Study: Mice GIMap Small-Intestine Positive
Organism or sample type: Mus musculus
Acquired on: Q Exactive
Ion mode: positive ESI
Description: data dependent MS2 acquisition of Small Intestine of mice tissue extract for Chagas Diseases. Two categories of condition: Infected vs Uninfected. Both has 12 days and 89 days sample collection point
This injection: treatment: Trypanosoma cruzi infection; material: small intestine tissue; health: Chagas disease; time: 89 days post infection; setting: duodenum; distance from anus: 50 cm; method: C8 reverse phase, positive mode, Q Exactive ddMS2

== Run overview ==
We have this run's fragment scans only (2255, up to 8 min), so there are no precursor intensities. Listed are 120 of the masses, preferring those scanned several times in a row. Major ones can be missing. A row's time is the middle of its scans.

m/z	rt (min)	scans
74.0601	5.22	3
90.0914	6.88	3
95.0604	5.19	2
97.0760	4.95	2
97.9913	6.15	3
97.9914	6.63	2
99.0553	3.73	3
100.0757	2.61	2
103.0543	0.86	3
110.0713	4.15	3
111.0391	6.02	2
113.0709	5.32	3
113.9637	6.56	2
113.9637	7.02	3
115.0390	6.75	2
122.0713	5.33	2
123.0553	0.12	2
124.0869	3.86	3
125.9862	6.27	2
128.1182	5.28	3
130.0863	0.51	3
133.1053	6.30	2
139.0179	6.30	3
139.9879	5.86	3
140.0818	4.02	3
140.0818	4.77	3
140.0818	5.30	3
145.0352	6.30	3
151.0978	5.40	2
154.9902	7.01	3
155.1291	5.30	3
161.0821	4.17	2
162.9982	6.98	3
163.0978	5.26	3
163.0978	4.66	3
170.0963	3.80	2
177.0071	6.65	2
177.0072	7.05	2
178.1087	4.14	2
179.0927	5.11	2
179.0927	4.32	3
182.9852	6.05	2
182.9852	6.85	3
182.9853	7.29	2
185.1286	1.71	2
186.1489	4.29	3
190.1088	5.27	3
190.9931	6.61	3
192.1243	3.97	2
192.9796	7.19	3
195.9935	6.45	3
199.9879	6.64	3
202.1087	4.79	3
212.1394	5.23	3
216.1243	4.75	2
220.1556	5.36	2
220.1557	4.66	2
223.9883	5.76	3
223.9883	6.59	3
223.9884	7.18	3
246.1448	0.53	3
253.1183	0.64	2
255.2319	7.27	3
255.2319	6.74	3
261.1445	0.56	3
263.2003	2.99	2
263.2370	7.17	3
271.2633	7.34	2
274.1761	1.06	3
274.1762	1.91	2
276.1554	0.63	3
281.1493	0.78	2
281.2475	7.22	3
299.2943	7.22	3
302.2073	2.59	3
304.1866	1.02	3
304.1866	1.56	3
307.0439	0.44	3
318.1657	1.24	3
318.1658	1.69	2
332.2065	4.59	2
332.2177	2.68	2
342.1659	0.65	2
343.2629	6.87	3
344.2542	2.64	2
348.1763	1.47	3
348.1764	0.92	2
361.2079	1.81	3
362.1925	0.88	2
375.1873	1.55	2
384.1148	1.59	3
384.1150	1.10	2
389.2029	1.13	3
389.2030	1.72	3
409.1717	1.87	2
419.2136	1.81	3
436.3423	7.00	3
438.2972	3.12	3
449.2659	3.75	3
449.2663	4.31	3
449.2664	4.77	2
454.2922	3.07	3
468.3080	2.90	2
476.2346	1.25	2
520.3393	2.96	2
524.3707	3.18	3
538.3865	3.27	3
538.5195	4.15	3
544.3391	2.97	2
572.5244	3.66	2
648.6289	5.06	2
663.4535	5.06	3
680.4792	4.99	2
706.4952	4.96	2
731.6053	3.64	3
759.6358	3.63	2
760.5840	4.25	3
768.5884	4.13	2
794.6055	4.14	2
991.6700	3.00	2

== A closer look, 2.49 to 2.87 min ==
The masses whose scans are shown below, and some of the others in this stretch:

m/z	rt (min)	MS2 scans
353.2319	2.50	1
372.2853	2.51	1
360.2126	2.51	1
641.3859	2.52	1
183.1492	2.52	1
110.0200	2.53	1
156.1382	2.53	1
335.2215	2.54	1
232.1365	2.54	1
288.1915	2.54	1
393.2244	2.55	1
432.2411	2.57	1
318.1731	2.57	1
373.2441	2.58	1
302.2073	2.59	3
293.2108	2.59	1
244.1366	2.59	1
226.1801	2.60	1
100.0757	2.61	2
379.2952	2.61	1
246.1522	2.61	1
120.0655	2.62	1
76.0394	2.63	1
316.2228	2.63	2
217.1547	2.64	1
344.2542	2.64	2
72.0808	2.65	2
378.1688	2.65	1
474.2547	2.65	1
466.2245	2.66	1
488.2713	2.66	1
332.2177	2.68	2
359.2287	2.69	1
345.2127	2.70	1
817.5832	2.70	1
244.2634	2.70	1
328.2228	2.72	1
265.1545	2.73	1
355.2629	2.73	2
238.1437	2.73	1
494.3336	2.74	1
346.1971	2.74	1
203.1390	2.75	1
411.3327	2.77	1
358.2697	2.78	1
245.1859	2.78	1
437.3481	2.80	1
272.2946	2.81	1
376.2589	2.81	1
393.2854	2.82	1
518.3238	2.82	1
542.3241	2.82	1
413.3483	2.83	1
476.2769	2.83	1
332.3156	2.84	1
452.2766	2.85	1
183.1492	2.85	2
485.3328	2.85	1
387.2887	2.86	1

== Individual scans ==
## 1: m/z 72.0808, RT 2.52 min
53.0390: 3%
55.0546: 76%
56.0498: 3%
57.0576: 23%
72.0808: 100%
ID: Composition C4H10N+; not identified further. Possibly formed in the source.
Fragment ions: m/z 72.0808 C4H10N+ (precursor); m/z 56.0498 C3H6N+; m/z 55.0546 C4H7+

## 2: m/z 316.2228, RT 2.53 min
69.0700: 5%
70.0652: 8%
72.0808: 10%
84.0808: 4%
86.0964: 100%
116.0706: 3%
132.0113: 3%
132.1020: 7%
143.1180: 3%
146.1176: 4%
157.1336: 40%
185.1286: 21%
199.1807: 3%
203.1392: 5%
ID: Tentatively Ala-Leu-Ile, CCC(C)C(NC(=O)C(CC(C)C)NC(=O)C(C)N)C(=O)O or a related isomer (C15H29N3O4, [M+H]+).
Fragment ions: m/z 203.1392 C9H19N2O3+; m/z 185.1286 C9H17N2O2+; m/z 157.1336 C8H17N2O+; m/z 132.1020 C6H14NO2+; m/z 86.0964 C5H12N+; m/z 72.0808 C4H10N+; m/z 70.0652 C4H8N+; m/z 69.0700 C5H9+

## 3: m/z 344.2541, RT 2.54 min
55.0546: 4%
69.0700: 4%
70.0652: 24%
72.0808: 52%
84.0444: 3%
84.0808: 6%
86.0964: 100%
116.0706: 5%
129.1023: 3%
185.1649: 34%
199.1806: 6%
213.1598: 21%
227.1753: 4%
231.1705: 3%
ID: C17H34N3O4+; most likely C17H33N3O4 as [M+H]+. No structure assigned. Class: Polypeptides.
Ranked candidates for C17H33N3O4 [M+H]+: Val-Ile-Ile, CCC(C)C(NC(=O)C(NC(=O)C(N)C(C)C)C(C)CC)C(=O)O, p=0.06; Val-Ile-Leu, CCC(C)C(NC(=O)C(N)C(C)C)C(=O)NC(CC(C)C)C(=O)O, p=0.04; Val-Leu-Ile, CCC(C)C(NC(=O)C(CC(C)C)NC(=O)C(N)C(C)C)C(=O)O, p=0.03; other, p=0.87
Fragment ions: m/z 213.1598 C11H21N2O2+; m/z 199.1806 C11H23N2O+; m/z 185.1649 C10H21N2O+; m/z 116.0706 C5H10NO2+; m/z 86.0964 C5H12N+; m/z 84.0808 C5H10N+; m/z 72.0808 C4H10N+; m/z 70.0652 C4H8N+; m/z 69.0700 C5H9+

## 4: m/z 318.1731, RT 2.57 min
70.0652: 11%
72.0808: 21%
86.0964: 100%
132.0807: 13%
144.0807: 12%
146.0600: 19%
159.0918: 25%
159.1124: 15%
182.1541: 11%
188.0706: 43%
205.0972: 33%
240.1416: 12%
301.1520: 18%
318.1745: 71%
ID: Ion formula probably C15H28NO4S+. This scan alone may not settle the call.
Fragment ions: m/z 318.1745 C15H28NO4S+ (precursor); m/z 240.1416 C13H22NOS+; m/z 182.1541 C11H20NO+; m/z 146.0600 C9H8NO+; m/z 144.0807 C10H10N+; m/z 132.0807 C9H10N+; m/z 86.0964 C5H12N+; m/z 72.0808 C4H10N+; m/z 70.0652 C4H8N+

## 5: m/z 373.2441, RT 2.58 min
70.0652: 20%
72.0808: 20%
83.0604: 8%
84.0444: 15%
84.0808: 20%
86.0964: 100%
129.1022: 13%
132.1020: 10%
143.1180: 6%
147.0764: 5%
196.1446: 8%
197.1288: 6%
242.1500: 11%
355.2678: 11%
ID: C17H33N4O5+; most likely C17H32N4O5 as [M+H]+. No structure assigned.
Ranked candidates for C17H32N4O5 [M+H]+: Gln-Ile-Leu, CCC(C)C(NC(=O)C(N)CCC(N)=O)C(=O)NC(CC(C)C)C(=O)O, p=0.08; Gln-Leu-Ile, CCC(C)C(NC(=O)C(CC(C)C)NC(=O)C(N)CCC(N)=O)C(=O)O, p=0.05; Gln-Leu-Leu, CC(C)CC(NC(=O)C(CC(C)C)NC(=O)C(N)CCC(N)=O)C(=O)O, p=0.05; other, p=0.82
Fragment ions: m/z 242.1500 C11H20N3O3+; m/z 197.1288 C10H17N2O2+; m/z 196.1446 C10H18N3O+; m/z 147.0764 C5H11N2O3+; m/z 143.1180 C7H15N2O+; m/z 132.1020 C6H14NO2+; m/z 129.1022 C6H13N2O+; m/z 86.0964 C5H12N+; m/z 84.0808 C5H10N+; m/z 84.0444 C4H6NO+; m/z 83.0604 C4H7N2+; m/z 72.0808 C4H10N+; m/z 70.0652 C4H8N+

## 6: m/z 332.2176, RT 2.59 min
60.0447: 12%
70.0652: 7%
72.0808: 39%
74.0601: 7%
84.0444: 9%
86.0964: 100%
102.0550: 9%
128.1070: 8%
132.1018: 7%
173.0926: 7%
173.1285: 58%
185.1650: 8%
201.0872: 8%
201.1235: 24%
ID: Tentatively Thr-Val-Ile, CCC(C)C(NC(=O)C(NC(=O)C(N)C(C)O)C(C)C)C(=O)O or a related isomer (C15H29N3O5, [M+H]+).
Fragment ions: m/z 201.1235 C9H17N2O3+; m/z 201.0872 C8H13N2O4+; m/z 185.1650 C10H21N2O+; m/z 173.1285 C8H17N2O2+; m/z 173.0926 C7H13N2O3+; m/z 132.1018 C6H14NO2+; m/z 128.1070 C7H14NO+; m/z 102.0550 C4H8NO2+; m/z 86.0964 C5H12N+; m/z 84.0444 C4H6NO+; m/z 74.0601 C3H8NO+; m/z 72.0808 C4H10N+; m/z 70.0652 C4H8N+; m/z 60.0447 C2H6NO+

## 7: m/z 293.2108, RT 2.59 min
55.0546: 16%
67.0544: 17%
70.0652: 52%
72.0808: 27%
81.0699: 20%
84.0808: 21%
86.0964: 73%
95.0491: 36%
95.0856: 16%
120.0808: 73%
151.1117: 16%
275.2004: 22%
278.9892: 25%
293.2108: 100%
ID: Neutral losses: H2O to 275.2004. Low-mass fragments fit 151.1117 C10H15O+, 95.0856 C7H11+, 95.0491 C6H7O+, 86.0964 C5H12N+, 84.0808 C5H10N+, 81.0699 C6H9+, 72.0808 C4H10N+, 70.0652 C4H8N+, 67.0544 C5H7+, 55.0546 C4H7+.

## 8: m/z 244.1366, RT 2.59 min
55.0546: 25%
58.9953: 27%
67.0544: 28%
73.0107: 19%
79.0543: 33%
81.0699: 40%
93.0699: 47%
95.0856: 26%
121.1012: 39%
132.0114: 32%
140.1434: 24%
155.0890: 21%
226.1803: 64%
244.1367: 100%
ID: C12H22NO2S+; most likely C12H21NO2S as [M+H]+. No structure assigned.
Ranked candidates for C12H21NO2S [M+H]+: CCCCCC=CCC1NC(C(=O)O)CS1 (in silico), p=0.18; other, p=0.82
Fragment ions: m/z 244.1367 C12H22NO2S+ (precursor); m/z 155.0890 C9H15S+; m/z 140.1434 C9H18N+; m/z 132.0114 C4H6NO2S+; m/z 121.1012 C9H13+; m/z 95.0856 C7H11+; m/z 93.0699 C7H9+; m/z 81.0699 C6H9+; m/z 79.0543 C6H7+; m/z 73.0107 C3H5S+; m/z 67.0544 C5H7+; m/z 58.9953 C2H3S+; m/z 55.0546 C4H7+

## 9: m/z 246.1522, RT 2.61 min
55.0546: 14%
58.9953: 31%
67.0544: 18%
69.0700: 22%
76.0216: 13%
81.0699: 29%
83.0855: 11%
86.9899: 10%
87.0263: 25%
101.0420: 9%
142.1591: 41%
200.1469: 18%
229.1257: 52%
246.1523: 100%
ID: Likely 2-octyl-1,3-thiazolidine-4-carboxylic acid, CCCCCCCCC1NC(C(=O)O)CS1 (C12H23NO2S, [M+H]+). Class: Carboxylic acids and derivatives.
Ranked candidates for C12H23NO2S [M+H]+: 2-octyl-1,3-thiazolidine-4-carboxylic acid, CCCCCCCCC1NC(C(=O)O)CS1, p=0.70; other, p=0.30
Fragment ions: m/z 246.1523 C12H24NO2S+ (precursor); m/z 229.1257 C12H21O2S+; m/z 200.1469 C11H22NS+; m/z 142.1591 C9H20N+; m/z 101.0420 C5H9S+; m/z 87.0263 C4H7S+; m/z 86.9899 C3H3OS+; m/z 83.0855 C6H11+; m/z 81.0699 C6H9+; m/z 76.0216 C2H6NS+; m/z 69.0700 C5H9+; m/z 67.0544 C5H7+; m/z 58.9953 C2H3S+; m/z 55.0546 C4H7+

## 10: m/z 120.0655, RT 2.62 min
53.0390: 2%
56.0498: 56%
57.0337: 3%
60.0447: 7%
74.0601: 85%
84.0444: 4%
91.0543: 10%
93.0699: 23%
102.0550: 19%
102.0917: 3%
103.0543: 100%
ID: C4H10NO3+; most likely C4H9NO3 as [M+H]+. No structure assigned. Class: Carboxylic acids and derivatives.
Ranked candidates for C4H9NO3 [M+H]+: threonine, CC(O)C(N)C(=O)O, p=0.44; O=C(O)CNCCO, p=0.07; other, p=0.49
Fragment ions: m/z 102.0550 C4H8NO2+; m/z 84.0444 C4H6NO+; m/z 74.0601 C3H8NO+; m/z 60.0447 C2H6NO+; m/z 56.0498 C3H6N+

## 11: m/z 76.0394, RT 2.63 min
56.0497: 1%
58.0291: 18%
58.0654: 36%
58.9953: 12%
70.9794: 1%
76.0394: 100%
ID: C2H6NO2+; most likely C2H5NO2 as [M+H]+. No structure assigned.

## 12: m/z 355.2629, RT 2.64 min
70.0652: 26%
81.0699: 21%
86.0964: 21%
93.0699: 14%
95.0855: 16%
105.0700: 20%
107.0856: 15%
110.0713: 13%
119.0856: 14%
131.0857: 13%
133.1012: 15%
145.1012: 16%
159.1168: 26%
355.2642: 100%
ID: Low-mass fragments fit 159.1168 C12H15+, 145.1012 C11H13+, 133.1012 C10H13+, 131.0857 C10H11+, 119.0856 C9H11+, 110.0713 C5H8N3+, 107.0856 C8H11+, 105.0700 C8H9+, 95.0855 C7H11+, 93.0699 C7H9+, 86.0964 C5H12N+, 81.0699 C6H9+, 70.0652 C4H8N+.

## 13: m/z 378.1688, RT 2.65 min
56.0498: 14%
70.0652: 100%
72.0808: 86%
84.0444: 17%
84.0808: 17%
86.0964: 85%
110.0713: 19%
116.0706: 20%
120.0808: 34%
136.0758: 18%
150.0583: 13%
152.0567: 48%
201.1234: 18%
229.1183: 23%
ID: Tentatively Val-Glu-Met, CSCCC(NC(=O)C(CCC(=O)O)NC(=O)C(N)C(C)C)C(=O)O or a related isomer (C15H27N3O6S, [M+H]+). Class: Polypeptides.
Ranked candidates for C15H27N3O6S [M+H]+: Val-Glu-Met, CSCCC(NC(=O)C(CCC(=O)O)NC(=O)C(N)C(C)C)C(=O)O, p=0.30; other, p=0.70
Fragment ions: m/z 229.1183 C10H17N2O4+; m/z 201.1234 C9H17N2O3+; m/z 150.0583 C5H12NO2S+; m/z 136.0758 C8H10NO+; m/z 120.0808 C8H10N+; m/z 116.0706 C5H10NO2+; m/z 110.0713 C5H8N3+; m/z 86.0964 C5H12N+; m/z 84.0808 C5H10N+; m/z 84.0444 C4H6NO+; m/z 72.0808 C4H10N+; m/z 70.0652 C4H8N+; m/z 56.0498 C3H6N+

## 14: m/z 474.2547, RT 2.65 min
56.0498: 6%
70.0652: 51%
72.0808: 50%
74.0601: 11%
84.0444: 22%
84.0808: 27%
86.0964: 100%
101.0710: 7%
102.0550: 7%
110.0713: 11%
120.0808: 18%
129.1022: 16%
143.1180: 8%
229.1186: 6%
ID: Ion formula probably C20H36N5O8+.
Fragment ions: m/z 229.1186 C10H17N2O4+; m/z 143.1180 C7H15N2O+; m/z 129.1022 C6H13N2O+; m/z 120.0808 C8H10N+; m/z 110.0713 C5H8N3+; m/z 102.0550 C4H8NO2+; m/z 101.0710 C4H9N2O+; m/z 86.0964 C5H12N+; m/z 84.0808 C5H10N+; m/z 84.0444 C4H6NO+; m/z 74.0601 C3H8NO+; m/z 72.0808 C4H10N+; m/z 70.0652 C4H8N+; m/z 56.0498 C3H6N+

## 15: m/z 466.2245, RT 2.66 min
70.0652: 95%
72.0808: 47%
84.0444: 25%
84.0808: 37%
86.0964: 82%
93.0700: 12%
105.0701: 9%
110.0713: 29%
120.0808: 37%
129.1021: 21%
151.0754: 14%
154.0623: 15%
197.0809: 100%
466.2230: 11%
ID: Low-mass fragments fit 129.1021 C6H13N2O+, 120.0808 C8H10N+, 110.0713 C5H8N3+, 105.0701 C8H9+, 93.0700 C7H9+, 86.0964 C5H12N+, 84.0808 C5H10N+, 84.0444 C4H6NO+, 72.0808 C4H10N+, 70.0652 C4H8N+.

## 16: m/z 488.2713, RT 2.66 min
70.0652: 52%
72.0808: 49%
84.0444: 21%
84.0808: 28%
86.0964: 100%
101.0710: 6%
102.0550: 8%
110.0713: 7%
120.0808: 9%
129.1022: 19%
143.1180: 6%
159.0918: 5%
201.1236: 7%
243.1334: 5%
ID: Ion formula probably C21H38N5O8+.
Fragment ions: m/z 243.1334 C11H19N2O4+; m/z 201.1236 C9H17N2O3+; m/z 159.0918 C10H11N2+; m/z 143.1180 C7H15N2O+; m/z 129.1022 C6H13N2O+; m/z 120.0808 C8H10N+; m/z 110.0713 C5H8N3+; m/z 102.0550 C4H8NO2+; m/z 101.0710 C4H9N2O+; m/z 86.0964 C5H12N+; m/z 84.0808 C5H10N+; m/z 84.0444 C4H6NO+; m/z 72.0808 C4H10N+; m/z 70.0652 C4H8N+

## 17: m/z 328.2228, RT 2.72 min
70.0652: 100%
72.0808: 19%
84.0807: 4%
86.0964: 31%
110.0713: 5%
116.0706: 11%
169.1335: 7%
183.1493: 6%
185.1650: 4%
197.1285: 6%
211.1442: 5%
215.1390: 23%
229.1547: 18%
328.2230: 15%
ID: C16H30N3O4+; most likely C16H29N3O4 as [M+H]+. No structure assigned. Class: Carboxylic acids and derivatives.
Ranked candidates for C16H29N3O4 [M+H]+: Ile-Val-Pro, CCC(C)C(N)C(=O)NC(C(=O)N1CCCC1C(=O)O)C(C)C, p=0.14; Leu-Val-Pro, CC(C)CC(N)C(=O)NC(C(=O)N1CCCC1C(=O)O)C(C)C, p=0.06; Val-Ile-Pro, CCC(C)C(NC(=O)C(N)C(C)C)C(=O)N1CCCC1C(=O)O, p=0.06; other, p=0.74
Fragment ions: m/z 328.2230 C16H30N3O4+ (precursor); m/z 229.1547 C11H21N2O3+; m/z 215.1390 C10H19N2O3+; m/z 211.1442 C11H19N2O2+; m/z 197.1285 C10H17N2O2+; m/z 183.1493 C10H19N2O+; m/z 169.1335 C9H17N2O+; m/z 116.0706 C5H10NO2+; m/z 110.0713 C5H8N3+; m/z 86.0964 C5H12N+; m/z 72.0808 C4H10N+; m/z 70.0652 C4H8N+

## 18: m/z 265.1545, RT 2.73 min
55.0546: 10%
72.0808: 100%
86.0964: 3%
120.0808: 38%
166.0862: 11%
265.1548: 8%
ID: [M+H]+ of C14H20N2O3; probably Valylphenylalanine, CC(C)C(N)C(=O)NC(Cc1ccccc1)C(=O)O or a near isomer. Class: Carboxylic acids and derivatives.
Fragment ions: m/z 265.1548 C14H21N2O3+ (precursor); m/z 166.0862 C9H12NO2+; m/z 120.0808 C8H10N+; m/z 72.0808 C4H10N+; m/z 55.0546 C4H7+

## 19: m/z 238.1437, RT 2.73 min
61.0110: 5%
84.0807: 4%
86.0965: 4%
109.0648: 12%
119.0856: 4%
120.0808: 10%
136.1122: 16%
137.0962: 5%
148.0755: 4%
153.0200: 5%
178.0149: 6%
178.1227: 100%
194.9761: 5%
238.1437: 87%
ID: C13H20NO3+; most likely C13H19NO3 as [M+H]+. No structure assigned.
Fragment ions: m/z 238.1437 C13H20NO3+ (precursor); m/z 178.1227 C11H16NO+; m/z 148.0755 C9H10NO+; m/z 137.0962 C9H13O+; m/z 136.1122 C9H14N+; m/z 120.0808 C8H10N+; m/z 109.0648 C7H9O+

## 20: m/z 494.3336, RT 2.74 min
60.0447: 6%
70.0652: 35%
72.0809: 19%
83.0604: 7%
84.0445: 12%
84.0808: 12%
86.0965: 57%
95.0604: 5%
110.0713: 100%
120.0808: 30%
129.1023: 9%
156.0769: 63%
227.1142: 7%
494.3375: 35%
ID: C25H44N5O5+; most likely C25H43N5O5 as [M+H]+. No structure assigned.
Ranked candidates for C25H43N5O5 [M+H]+: CC(C)CCCCCCCC(=O)NC(CC(C)C)C(=O)NCC(=O)NC(Cc1cnc[nH]1)C(=O)O (in silico), p=0.06; CCCCCCCCCCCCCC(=O)NCC(=O)NC(C)C(=O)NC(Cc1cnc[nH]1)C(=O)O, p=0.06; CCCCCCCCCCCCCC(=O)NC(C)C(=O)NCC(=O)NC(Cc1cnc[nH]1)C(=O)O (in silico), p=0.03; CC(C)CCCCCCCCCCC(=O)NC(CCC(N)=O)C(=O)NC(Cc1cnc[nH]1)C(=O)O (in silico), p=0.03; other, p=0.82
Fragment ions: m/z 494.3375 C25H44N5O5+ (precursor); m/z 227.1142 C9H15N4O3+; m/z 156.0769 C6H10N3O2+; m/z 129.1023 C6H13N2O+; m/z 120.0808 C8H10N+; m/z 110.0713 C5H8N3+; m/z 95.0604 C5H7N2+; m/z 86.0965 C5H12N+; m/z 84.0808 C5H10N+; m/z 84.0445 C4H6NO+; m/z 83.0604 C4H7N2+; m/z 72.0809 C4H10N+; m/z 70.0652 C4H8N+; m/z 60.0447 C2H6NO+

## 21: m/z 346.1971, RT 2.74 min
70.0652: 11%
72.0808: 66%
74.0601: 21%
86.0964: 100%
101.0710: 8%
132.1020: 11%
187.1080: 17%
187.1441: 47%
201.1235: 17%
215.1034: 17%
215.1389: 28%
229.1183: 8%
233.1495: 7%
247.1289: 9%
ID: Tentatively Val-Asp-Ile, CCC(C)C(NC(=O)C(CC(=O)O)NC(=O)C(N)C(C)C)C(=O)O or a related isomer (C15H27N3O6, [M+H]+).
Ranked candidates for C15H27N3O6 [M+H]+: Val-Asp-Ile, CCC(C)C(NC(=O)C(CC(=O)O)NC(=O)C(N)C(C)C)C(=O)O, p=0.20; Ile-Asp-Val, CCC(C)C(N)C(=O)NC(CC(=O)O)C(=O)NC(C(=O)O)C(C)C, p=0.03; other, p=0.77
Fragment ions: m/z 247.1289 C10H19N2O5+; m/z 233.1495 C10H21N2O4+; m/z 229.1183 C10H17N2O4+; m/z 215.1389 C10H19N2O3+; m/z 215.1034 C9H15N2O4+; m/z 201.1235 C9H17N2O3+; m/z 187.1441 C9H19N2O2+; m/z 187.1080 C8H15N2O3+; m/z 132.1020 C6H14NO2+; m/z 101.0710 C4H9N2O+; m/z 86.0964 C5H12N+; m/z 74.0601 C3H8NO+; m/z 72.0808 C4H10N+; m/z 70.0652 C4H8N+

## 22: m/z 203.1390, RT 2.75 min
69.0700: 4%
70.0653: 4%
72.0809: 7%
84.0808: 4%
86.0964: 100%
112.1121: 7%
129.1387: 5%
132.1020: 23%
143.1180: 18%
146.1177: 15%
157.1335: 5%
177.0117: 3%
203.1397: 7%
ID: Tentatively methyl (2S)-2-[(2-aminoacetyl)amino]-4-methylpentanoate, COC(=O)C(CC(C)C)NC(=O)CN or a related isomer (C9H18N2O3, [M+H]+). Class: Carboxylic acids and derivatives.
Fragment ions: m/z 203.1397 C9H19N2O3+ (precursor); m/z 157.1335 C8H17N2O+; m/z 146.1177 C7H16NO2+; m/z 143.1180 C7H15N2O+; m/z 132.1020 C6H14NO2+; m/z 129.1387 C7H17N2+; m/z 112.1121 C7H14N+; m/z 86.0964 C5H12N+; m/z 84.0808 C5H10N+; m/z 72.0809 C4H10N+

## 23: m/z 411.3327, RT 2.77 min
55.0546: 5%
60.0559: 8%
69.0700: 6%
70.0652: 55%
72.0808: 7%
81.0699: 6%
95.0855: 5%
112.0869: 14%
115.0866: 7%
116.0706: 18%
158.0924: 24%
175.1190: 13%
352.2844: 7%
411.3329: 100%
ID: Tentatively the lipid FA 16:1 amide of arginine (C22H42N4O3, [M+H]+).
Fragment ions: m/z 411.3329 C22H43N4O3+ (precursor); m/z 352.2844 C21H38NO3+; m/z 175.1190 C6H15N4O2+; m/z 158.0924 C6H12N3O2+; m/z 116.0706 C5H10NO2+; m/z 115.0866 C5H11N2O+; m/z 112.0869 C5H10N3+; m/z 95.0855 C7H11+; m/z 81.0699 C6H9+; m/z 72.0808 C4H10N+; m/z 70.0652 C4H8N+; m/z 69.0700 C5H9+; m/z 55.0546 C4H7+

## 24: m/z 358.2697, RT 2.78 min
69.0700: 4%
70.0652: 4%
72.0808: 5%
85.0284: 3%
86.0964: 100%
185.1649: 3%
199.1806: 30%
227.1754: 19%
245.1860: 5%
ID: C18H36N3O4+; most likely C18H35N3O4 as [M+H]+. No structure assigned.
Ranked candidates for C18H35N3O4 [M+H]+: Leu-leu-leu, CC(C)CC(N)C(=O)NC(CC(C)C)C(=O)NC(CC(C)C)C(=O)O, p=0.15; Ile-Ile-Ile, CCC(C)C(N)C(=O)NC(C(=O)NC(C(=O)O)C(C)CC)C(C)CC, p=0.04; other, p=0.81
Fragment ions: m/z 245.1860 C12H25N2O3+; m/z 227.1754 C12H23N2O2+; m/z 199.1806 C11H23N2O+; m/z 86.0964 C5H12N+; m/z 72.0808 C4H10N+; m/z 70.0652 C4H8N+; m/z 69.0700 C5H9+

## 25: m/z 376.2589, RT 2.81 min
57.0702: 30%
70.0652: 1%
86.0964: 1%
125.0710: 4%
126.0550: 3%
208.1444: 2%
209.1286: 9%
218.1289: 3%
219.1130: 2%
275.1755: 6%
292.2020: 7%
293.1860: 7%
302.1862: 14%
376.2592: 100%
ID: Likely CC(C)(C)C(=O)Nc1cc(NC(=O)C(C)(C)C)cc(NC(=O)C(C)(C)C)c1 (C21H33N3O3, [M+H]+). Class: Benzene and substituted derivatives.
Ranked candidates for C21H33N3O3 [M+H]+: CC(C)(C)C(=O)Nc1cc(NC(=O)C(C)(C)C)cc(NC(=O)C(C)(C)C)c1, p=0.75; other, p=0.25
Fragment ions: m/z 376.2592 C21H34N3O3+ (precursor); m/z 302.1862 C17H24N3O2+; m/z 293.1860 C16H25N2O3+; m/z 292.2020 C16H26N3O2+; m/z 275.1755 C16H23N2O2+; m/z 219.1130 C12H15N2O2+; m/z 218.1289 C12H16N3O+; m/z 209.1286 C11H17N2O2+; m/z 208.1444 C11H18N3O+; m/z 126.0550 C6H8NO2+; m/z 125.0710 C6H9N2O+; m/z 70.0652 C4H8N+; m/z 57.0702 C4H9+

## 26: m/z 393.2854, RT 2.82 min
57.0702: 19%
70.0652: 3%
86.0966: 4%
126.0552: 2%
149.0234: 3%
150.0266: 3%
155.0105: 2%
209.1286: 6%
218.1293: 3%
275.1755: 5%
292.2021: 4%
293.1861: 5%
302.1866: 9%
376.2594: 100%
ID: Elutes with scan 25, and the two masses fit one molecule, C21H33N3O3, as [M+H]+ there and [M+NH4]+ here. [M+NH4]+ of C21H33N3O3; best candidate, uncertain: CC(C)(C)C(=O)Nc1cc(NC(=O)C(C)(C)C)cc(NC(=O)C(C)(C)C)c1. Class: Benzene and substituted derivatives.
Ranked candidates for C21H33N3O3 [M+NH4]+: CC(C)(C)C(=O)Nc1cc(NC(=O)C(C)(C)C)cc(NC(=O)C(C)(C)C)c1, p=0.58; other, p=0.42
Fragment ions: m/z 376.2594 C21H34N3O3+; m/z 293.1861 C16H25N2O3+; m/z 275.1755 C16H23N2O2+; m/z 209.1286 C11H17N2O2+; m/z 57.0702 C4H9+

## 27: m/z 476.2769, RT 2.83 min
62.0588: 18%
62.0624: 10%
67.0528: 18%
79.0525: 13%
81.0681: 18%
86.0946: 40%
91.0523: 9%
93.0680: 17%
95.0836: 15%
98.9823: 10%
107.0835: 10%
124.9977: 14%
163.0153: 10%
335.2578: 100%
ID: Composition C23H43NO7P+; not identified further.

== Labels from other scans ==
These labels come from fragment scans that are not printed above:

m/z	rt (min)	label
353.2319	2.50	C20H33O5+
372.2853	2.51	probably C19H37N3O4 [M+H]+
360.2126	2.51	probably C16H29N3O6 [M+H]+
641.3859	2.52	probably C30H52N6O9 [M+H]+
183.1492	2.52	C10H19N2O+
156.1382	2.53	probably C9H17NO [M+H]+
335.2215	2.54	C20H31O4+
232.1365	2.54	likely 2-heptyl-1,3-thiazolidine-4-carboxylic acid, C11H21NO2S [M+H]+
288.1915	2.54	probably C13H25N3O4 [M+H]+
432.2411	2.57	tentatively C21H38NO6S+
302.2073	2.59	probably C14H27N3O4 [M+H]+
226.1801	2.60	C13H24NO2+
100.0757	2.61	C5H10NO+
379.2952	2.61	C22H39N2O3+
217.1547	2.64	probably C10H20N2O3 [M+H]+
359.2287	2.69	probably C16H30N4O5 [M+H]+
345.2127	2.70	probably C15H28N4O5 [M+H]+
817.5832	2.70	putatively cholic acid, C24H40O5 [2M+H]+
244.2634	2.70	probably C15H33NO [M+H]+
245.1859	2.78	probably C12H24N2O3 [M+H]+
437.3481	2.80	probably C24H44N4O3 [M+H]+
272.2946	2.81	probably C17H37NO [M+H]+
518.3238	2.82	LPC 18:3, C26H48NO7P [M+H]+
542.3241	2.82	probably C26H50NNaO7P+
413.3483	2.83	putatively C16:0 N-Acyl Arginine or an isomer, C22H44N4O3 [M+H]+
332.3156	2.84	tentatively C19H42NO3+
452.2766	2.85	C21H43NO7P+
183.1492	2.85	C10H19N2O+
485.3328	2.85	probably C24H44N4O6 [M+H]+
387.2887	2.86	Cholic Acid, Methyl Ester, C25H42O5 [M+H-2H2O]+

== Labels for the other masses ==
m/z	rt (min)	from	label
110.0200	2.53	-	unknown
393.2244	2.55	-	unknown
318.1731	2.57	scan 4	tentatively C15H28NO4S+
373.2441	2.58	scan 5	probably C17H32N4O5 [M+H]+
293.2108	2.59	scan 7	unknown
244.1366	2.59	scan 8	probably C12H21NO2S [M+H]+
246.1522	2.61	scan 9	likely 2-octyl-1,3-thiazolidine-4-carboxylic acid, C12H23NO2S [M+H]+
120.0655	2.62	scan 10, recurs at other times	probably C4H9NO3 [M+H]+ (perhaps background, or a peak's tail)
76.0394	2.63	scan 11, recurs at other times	probably C2H5NO2 [M+H]+ (perhaps background, or a peak's tail)
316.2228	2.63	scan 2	tentatively Ala-Leu-Ile or an isomer, C15H29N3O4 [M+H]+
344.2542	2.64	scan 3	probably C17H33N3O4 [M+H]+
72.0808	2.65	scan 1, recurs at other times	C4H10N+ (perhaps background, or a peak's tail)
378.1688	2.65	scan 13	tentatively Val-Glu-Met or an isomer, C15H27N3O6S [M+H]+
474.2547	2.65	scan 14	tentatively C20H36N5O8+
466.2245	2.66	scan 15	unknown
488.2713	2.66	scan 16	tentatively C21H38N5O8+
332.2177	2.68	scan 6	tentatively Thr-Val-Ile or an isomer, C15H29N3O5 [M+H]+
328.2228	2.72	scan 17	probably C16H29N3O4 [M+H]+
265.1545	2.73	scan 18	likely Valylphenylalanine or an isomer, C14H20N2O3 [M+H]+
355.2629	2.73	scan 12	unknown
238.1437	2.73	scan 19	probably C13H19NO3 [M+H]+
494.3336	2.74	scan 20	probably C25H43N5O5 [M+H]+
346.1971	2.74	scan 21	tentatively Val-Asp-Ile or an isomer, C15H27N3O6 [M+H]+
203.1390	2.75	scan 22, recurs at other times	tentatively methyl (2S)-2-[(2-aminoacetyl)amino]-4-methylpentanoate or an isomer, C9H18N2O3 [M+H]+ (perhaps background, or a peak's tail)
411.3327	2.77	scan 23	tentatively FA 16:1 amide of arginine, C22H42N4O3 [M+H]+
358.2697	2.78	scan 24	probably C18H35N3O4 [M+H]+
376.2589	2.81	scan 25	likely CC(C)(C)C(=O)Nc1cc(NC(=O)C(C)(C)C)cc(NC(=O)C(C)(C)C)c1, C21H33N3O3 [M+H]+, usually a lab contaminant
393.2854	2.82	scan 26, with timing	probably [M+NH4]+ of the molecule that gives 376.2589 (C21H33N3O3), usually a lab contaminant
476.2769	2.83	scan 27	probably C23H43NO7P+

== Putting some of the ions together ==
- At 2.81 min, 2 masses probably come from one molecule, likely CC(C)(C)C(=O)Nc1cc(NC(=O)C(C)(C)C)cc(NC(=O)C(C)(C)C)c1 (C21H33N3O3), usually a lab contaminant: 376.2589 [M+H]+ and 393.2854 [M+NH4]+.